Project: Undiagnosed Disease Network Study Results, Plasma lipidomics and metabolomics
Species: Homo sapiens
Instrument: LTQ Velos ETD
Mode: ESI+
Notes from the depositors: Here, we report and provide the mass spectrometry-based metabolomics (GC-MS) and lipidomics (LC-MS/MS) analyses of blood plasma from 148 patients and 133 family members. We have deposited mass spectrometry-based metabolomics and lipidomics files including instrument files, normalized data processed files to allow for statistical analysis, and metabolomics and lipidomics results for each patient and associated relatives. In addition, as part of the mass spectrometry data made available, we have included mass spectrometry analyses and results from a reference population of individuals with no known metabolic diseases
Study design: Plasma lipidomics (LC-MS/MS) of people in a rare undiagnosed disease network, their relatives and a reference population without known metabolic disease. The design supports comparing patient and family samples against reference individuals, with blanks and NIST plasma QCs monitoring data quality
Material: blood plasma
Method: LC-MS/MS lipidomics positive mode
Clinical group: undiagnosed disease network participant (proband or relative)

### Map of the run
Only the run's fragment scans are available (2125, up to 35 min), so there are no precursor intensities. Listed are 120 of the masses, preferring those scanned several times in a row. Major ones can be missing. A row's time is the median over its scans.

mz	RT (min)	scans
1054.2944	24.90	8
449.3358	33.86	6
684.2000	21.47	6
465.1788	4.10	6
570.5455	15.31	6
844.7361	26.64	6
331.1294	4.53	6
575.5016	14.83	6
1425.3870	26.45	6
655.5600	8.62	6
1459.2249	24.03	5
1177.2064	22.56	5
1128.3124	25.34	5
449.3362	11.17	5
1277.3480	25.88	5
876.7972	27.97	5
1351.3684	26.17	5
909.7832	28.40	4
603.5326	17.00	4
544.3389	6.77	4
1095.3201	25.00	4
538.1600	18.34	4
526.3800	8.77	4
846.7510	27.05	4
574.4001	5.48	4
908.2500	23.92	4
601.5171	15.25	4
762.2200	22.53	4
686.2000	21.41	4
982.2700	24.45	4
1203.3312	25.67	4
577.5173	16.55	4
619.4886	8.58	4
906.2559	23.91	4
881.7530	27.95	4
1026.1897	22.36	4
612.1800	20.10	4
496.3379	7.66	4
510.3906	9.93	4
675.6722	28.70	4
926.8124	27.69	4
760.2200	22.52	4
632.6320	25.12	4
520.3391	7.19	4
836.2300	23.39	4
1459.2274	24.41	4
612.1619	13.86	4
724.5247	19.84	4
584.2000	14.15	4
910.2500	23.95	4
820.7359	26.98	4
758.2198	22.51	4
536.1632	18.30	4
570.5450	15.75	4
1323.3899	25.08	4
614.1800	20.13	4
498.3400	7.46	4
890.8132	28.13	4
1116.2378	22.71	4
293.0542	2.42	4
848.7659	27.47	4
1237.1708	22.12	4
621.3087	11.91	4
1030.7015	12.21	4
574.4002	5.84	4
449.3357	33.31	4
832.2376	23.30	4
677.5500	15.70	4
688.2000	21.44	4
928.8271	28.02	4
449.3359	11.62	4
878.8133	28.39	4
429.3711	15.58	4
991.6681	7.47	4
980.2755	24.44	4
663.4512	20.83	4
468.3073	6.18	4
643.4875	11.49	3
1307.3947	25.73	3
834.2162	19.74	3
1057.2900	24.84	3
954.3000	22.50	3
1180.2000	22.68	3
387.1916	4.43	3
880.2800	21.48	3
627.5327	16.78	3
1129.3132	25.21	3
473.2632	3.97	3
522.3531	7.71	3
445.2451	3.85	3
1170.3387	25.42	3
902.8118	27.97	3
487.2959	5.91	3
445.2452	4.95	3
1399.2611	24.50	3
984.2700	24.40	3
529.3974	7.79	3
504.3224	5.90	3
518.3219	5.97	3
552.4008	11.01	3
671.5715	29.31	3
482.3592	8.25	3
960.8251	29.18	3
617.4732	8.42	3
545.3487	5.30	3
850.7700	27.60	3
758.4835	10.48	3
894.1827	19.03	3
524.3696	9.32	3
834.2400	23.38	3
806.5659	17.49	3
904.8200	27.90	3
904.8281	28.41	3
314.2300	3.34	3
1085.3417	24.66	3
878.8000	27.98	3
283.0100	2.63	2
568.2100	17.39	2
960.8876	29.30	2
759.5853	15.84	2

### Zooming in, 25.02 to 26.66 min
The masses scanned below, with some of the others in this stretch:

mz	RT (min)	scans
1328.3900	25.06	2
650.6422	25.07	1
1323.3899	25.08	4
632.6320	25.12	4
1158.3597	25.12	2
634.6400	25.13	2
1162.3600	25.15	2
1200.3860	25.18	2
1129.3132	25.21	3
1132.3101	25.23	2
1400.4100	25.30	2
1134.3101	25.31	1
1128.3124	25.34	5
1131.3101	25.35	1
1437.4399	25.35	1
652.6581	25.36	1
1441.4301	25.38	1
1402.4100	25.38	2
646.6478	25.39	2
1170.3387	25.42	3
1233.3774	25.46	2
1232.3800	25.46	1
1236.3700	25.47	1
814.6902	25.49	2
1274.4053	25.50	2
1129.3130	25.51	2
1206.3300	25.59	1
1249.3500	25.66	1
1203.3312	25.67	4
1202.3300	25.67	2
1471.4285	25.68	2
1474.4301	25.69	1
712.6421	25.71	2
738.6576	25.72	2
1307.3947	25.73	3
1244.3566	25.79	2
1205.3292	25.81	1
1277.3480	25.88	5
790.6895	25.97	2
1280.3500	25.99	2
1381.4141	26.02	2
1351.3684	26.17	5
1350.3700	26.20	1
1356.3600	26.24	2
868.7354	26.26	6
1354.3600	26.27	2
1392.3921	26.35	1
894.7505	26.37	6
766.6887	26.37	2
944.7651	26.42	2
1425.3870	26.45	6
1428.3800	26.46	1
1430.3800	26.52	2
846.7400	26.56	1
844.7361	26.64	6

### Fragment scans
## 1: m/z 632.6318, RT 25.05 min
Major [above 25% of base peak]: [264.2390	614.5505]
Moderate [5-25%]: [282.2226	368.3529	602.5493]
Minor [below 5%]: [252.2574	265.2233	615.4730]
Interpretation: Ion formula C42H82NO2+; adduct and structure open. A better scan would help confirm this. Much of the strong signal is not assigned to this ion.

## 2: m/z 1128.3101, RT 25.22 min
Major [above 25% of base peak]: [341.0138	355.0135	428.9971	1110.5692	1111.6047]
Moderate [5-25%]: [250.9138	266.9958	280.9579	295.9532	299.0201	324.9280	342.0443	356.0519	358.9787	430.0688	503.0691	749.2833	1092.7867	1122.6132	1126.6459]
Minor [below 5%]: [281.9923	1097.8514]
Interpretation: Reads as siloxane background ion. A better scan would help confirm this. (p = 0.93)

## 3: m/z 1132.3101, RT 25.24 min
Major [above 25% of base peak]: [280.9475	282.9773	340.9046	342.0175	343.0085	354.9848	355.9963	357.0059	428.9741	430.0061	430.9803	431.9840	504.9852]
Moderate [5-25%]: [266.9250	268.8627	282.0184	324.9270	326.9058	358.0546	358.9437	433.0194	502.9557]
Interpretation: Reads as siloxane background ion. A better scan would help confirm this. (p = 0.93)

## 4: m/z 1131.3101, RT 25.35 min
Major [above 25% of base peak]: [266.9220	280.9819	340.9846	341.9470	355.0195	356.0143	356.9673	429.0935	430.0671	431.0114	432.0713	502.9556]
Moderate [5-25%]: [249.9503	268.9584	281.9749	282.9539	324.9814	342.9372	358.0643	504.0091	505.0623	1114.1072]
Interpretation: Reads as siloxane background ion. A better scan would help confirm this. (p = 0.93)

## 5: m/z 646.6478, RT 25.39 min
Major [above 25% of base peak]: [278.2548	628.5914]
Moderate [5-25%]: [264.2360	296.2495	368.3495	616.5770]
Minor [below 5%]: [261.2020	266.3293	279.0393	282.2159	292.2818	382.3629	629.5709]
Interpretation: Ion formula C43H84NO2+; adduct and structure open. A better scan would help confirm this. Much of the strong signal is not assigned to this ion.

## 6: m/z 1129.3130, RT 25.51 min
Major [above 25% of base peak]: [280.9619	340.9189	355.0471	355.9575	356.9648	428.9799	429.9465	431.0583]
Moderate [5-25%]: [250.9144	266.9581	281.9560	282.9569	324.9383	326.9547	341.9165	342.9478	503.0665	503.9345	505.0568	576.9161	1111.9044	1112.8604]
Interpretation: Reads as siloxane background ion. A better scan would help confirm this. (p = 0.93)

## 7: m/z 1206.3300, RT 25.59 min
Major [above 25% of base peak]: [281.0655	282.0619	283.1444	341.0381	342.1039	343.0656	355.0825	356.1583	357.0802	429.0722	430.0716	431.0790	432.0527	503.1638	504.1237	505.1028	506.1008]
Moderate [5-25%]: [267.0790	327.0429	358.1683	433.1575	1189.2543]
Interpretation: Reads as siloxane background ion. A better scan would help confirm this. (p = 0.93)

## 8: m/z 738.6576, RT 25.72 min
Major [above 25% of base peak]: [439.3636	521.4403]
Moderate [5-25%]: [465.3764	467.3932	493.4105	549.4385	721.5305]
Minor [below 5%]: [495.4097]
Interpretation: Ion formula C45H88NO6+; adduct and structure open. A better scan would help confirm this.

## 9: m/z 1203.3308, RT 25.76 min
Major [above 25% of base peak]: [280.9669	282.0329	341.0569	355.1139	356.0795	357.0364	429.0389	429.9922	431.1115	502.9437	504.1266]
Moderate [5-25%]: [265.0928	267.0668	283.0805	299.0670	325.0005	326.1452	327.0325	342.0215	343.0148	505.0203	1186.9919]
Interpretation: Reads as siloxane background ion. A better scan would help confirm this. (p = 0.93)

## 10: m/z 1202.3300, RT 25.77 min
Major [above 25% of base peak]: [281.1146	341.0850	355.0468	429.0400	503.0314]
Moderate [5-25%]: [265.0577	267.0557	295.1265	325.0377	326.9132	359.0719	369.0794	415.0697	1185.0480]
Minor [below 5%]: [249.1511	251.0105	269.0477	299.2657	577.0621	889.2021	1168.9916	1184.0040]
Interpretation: Reads as siloxane background ion. A better scan would help confirm this. (p = 0.93)

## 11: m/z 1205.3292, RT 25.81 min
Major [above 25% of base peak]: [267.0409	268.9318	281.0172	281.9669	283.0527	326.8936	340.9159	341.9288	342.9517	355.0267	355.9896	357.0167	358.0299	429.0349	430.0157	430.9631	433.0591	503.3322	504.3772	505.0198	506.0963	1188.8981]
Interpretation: Reads as siloxane background ion. A better scan would help confirm this. (p = 0.93)

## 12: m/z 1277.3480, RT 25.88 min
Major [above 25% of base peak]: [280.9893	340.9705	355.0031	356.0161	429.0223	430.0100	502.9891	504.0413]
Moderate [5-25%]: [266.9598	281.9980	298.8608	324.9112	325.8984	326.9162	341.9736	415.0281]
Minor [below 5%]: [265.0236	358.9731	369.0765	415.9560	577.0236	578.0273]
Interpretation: Reads as siloxane background ion. A better scan would help confirm this. (p = 0.93)

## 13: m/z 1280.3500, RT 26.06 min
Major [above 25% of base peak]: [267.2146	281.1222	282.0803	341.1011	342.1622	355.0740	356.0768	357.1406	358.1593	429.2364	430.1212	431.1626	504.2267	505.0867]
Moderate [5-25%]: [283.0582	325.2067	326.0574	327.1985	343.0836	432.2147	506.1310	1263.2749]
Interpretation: Reads as siloxane background ion. A better scan would help confirm this. (p = 0.93)

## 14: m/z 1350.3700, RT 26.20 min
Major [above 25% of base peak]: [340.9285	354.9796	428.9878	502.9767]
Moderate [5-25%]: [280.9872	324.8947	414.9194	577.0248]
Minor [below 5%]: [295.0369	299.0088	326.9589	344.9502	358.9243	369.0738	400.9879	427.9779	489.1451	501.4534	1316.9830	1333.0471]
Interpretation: Reads as siloxane background ion. A better scan would help confirm this. (p = 0.92)

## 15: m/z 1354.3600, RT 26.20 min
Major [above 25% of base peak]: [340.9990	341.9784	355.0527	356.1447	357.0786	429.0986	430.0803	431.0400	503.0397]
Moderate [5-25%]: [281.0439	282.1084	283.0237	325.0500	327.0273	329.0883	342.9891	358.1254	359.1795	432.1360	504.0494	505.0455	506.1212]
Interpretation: Reads as siloxane background ion. A better scan would help confirm this. (p = 0.93)

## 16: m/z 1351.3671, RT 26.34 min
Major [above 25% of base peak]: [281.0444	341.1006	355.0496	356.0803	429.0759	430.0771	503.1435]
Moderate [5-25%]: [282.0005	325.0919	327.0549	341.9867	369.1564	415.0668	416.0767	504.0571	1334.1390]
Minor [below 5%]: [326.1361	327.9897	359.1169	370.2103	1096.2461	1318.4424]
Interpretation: Reads as siloxane background ion. A better scan would help confirm this. (p = 0.93)

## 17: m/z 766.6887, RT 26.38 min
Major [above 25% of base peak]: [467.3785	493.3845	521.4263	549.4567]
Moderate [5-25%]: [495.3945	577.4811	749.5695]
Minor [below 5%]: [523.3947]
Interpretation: Tentative composition C47H92NO6+. A better scan would help confirm this. Much of the strong signal is not assigned to this ion.

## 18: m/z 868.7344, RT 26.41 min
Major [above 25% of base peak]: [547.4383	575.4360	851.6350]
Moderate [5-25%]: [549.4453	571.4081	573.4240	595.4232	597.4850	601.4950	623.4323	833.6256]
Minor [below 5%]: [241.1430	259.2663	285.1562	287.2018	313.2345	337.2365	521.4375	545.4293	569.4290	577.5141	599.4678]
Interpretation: Tentative composition C55H98NO6+. Much of the strong signal is not assigned to this ion.

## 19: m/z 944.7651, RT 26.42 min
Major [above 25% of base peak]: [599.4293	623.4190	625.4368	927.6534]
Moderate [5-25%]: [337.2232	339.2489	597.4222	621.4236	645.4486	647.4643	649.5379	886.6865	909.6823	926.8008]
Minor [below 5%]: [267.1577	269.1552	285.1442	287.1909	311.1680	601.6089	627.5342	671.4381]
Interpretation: Tentative composition C61H102NO6+. (p = 0.79). Class: Glycerolipids.
Annotated peaks:
  886.6865 C57H92NO6+
  649.5379 C40H73O6+
  647.4643 C42H63O5+
  645.4486 C42H61O5+
  623.4190 C38H57NO6+•
  599.4293 C37H59O6+

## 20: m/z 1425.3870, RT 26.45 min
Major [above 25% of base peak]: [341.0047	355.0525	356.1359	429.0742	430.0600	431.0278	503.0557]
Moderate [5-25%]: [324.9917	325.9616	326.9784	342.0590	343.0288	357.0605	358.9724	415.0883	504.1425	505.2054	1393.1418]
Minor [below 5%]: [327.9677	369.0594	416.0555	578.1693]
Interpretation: Reads as siloxane background ion. A better scan would help confirm this. (p = 0.93)

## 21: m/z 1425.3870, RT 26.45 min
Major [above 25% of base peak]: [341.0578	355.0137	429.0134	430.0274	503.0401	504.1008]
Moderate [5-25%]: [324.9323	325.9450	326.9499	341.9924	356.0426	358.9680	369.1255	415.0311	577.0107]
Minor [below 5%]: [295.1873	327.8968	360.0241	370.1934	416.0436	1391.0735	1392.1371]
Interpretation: Reads as siloxane background ion. A better scan would help confirm this. (p = 0.93)

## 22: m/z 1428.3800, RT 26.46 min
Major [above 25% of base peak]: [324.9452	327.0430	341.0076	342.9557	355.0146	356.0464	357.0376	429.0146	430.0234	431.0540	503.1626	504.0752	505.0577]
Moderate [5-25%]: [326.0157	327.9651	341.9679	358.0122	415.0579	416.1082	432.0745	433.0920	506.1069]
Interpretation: Reads as siloxane background ion. A better scan would help confirm this. (p = 0.93)

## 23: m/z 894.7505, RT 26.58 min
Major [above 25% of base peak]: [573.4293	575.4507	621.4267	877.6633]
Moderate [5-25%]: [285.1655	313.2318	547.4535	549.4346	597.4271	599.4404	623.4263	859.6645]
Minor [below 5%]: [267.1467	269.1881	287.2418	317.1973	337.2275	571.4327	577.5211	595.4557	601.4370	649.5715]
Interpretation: Tentative composition C57H100NO6+. Much of the strong signal is not assigned to this ion.

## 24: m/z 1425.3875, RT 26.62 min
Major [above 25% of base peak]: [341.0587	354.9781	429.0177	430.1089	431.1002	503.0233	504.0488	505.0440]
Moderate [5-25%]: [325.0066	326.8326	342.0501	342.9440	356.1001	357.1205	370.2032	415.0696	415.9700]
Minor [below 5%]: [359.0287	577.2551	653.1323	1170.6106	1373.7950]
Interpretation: Reads as siloxane background ion. A better scan would help confirm this. (p = 0.93)

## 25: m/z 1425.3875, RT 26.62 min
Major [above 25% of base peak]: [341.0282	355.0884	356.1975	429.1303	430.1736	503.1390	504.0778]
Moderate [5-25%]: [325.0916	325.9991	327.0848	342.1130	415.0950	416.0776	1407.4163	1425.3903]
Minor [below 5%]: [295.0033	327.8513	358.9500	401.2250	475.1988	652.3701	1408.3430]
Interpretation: Reads as siloxane background ion. A better scan would help confirm this. (p = 0.93)

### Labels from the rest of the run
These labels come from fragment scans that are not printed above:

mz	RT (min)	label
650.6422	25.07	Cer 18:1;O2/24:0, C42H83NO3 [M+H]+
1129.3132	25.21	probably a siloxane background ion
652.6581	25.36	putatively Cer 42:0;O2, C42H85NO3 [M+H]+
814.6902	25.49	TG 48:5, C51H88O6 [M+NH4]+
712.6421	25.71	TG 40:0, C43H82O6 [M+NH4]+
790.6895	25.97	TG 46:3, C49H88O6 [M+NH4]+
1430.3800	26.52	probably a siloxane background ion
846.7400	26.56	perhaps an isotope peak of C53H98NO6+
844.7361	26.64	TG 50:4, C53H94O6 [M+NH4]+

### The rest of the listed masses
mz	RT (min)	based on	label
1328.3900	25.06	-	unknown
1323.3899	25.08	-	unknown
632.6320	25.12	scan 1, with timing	probably [M+H-H2O]+ of the molecule that gives 650.6422 (Cer 18:1;O2/24:0)
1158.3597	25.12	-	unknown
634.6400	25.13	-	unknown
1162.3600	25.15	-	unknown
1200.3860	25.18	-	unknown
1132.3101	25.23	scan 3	probably a siloxane background ion
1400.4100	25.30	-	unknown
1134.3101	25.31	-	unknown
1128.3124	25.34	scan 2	probably a siloxane background ion
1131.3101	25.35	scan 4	probably a siloxane background ion
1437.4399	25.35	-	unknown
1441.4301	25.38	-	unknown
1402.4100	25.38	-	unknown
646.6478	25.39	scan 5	probably C43H84NO2+ (the spectrum may be mixed)
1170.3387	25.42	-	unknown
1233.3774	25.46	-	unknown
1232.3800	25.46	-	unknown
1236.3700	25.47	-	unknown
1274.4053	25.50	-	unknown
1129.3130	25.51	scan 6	probably a siloxane background ion
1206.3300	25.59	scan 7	probably a siloxane background ion
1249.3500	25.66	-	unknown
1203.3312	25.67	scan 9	probably a siloxane background ion
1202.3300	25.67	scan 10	probably a siloxane background ion
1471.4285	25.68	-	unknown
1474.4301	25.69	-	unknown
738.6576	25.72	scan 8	probably C45H88NO6+
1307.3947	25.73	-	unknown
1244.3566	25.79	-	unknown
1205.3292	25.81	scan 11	probably a siloxane background ion
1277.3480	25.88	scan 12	probably a siloxane background ion
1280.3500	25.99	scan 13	probably a siloxane background ion
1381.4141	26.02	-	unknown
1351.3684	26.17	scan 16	probably a siloxane background ion
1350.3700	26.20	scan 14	probably a siloxane background ion
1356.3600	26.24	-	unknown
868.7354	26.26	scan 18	tentatively C55H98NO6+ (the spectrum may be mixed)
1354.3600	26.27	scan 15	probably a siloxane background ion
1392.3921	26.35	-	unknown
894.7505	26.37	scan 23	tentatively C57H100NO6+ (the spectrum may be mixed)
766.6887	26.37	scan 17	tentatively C47H92NO6+ (the spectrum may be mixed)
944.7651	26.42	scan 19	tentatively C61H102NO6+
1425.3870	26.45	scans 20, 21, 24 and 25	probably a siloxane background ion
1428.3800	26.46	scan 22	probably a siloxane background ion

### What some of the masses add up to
- At 25.07 min, 2 masses probably come from one molecule, Cer 18:1;O2/24:0 (C42H83NO3): 650.6422 [M+H]+ and 632.6320 [M+H-H2O]+.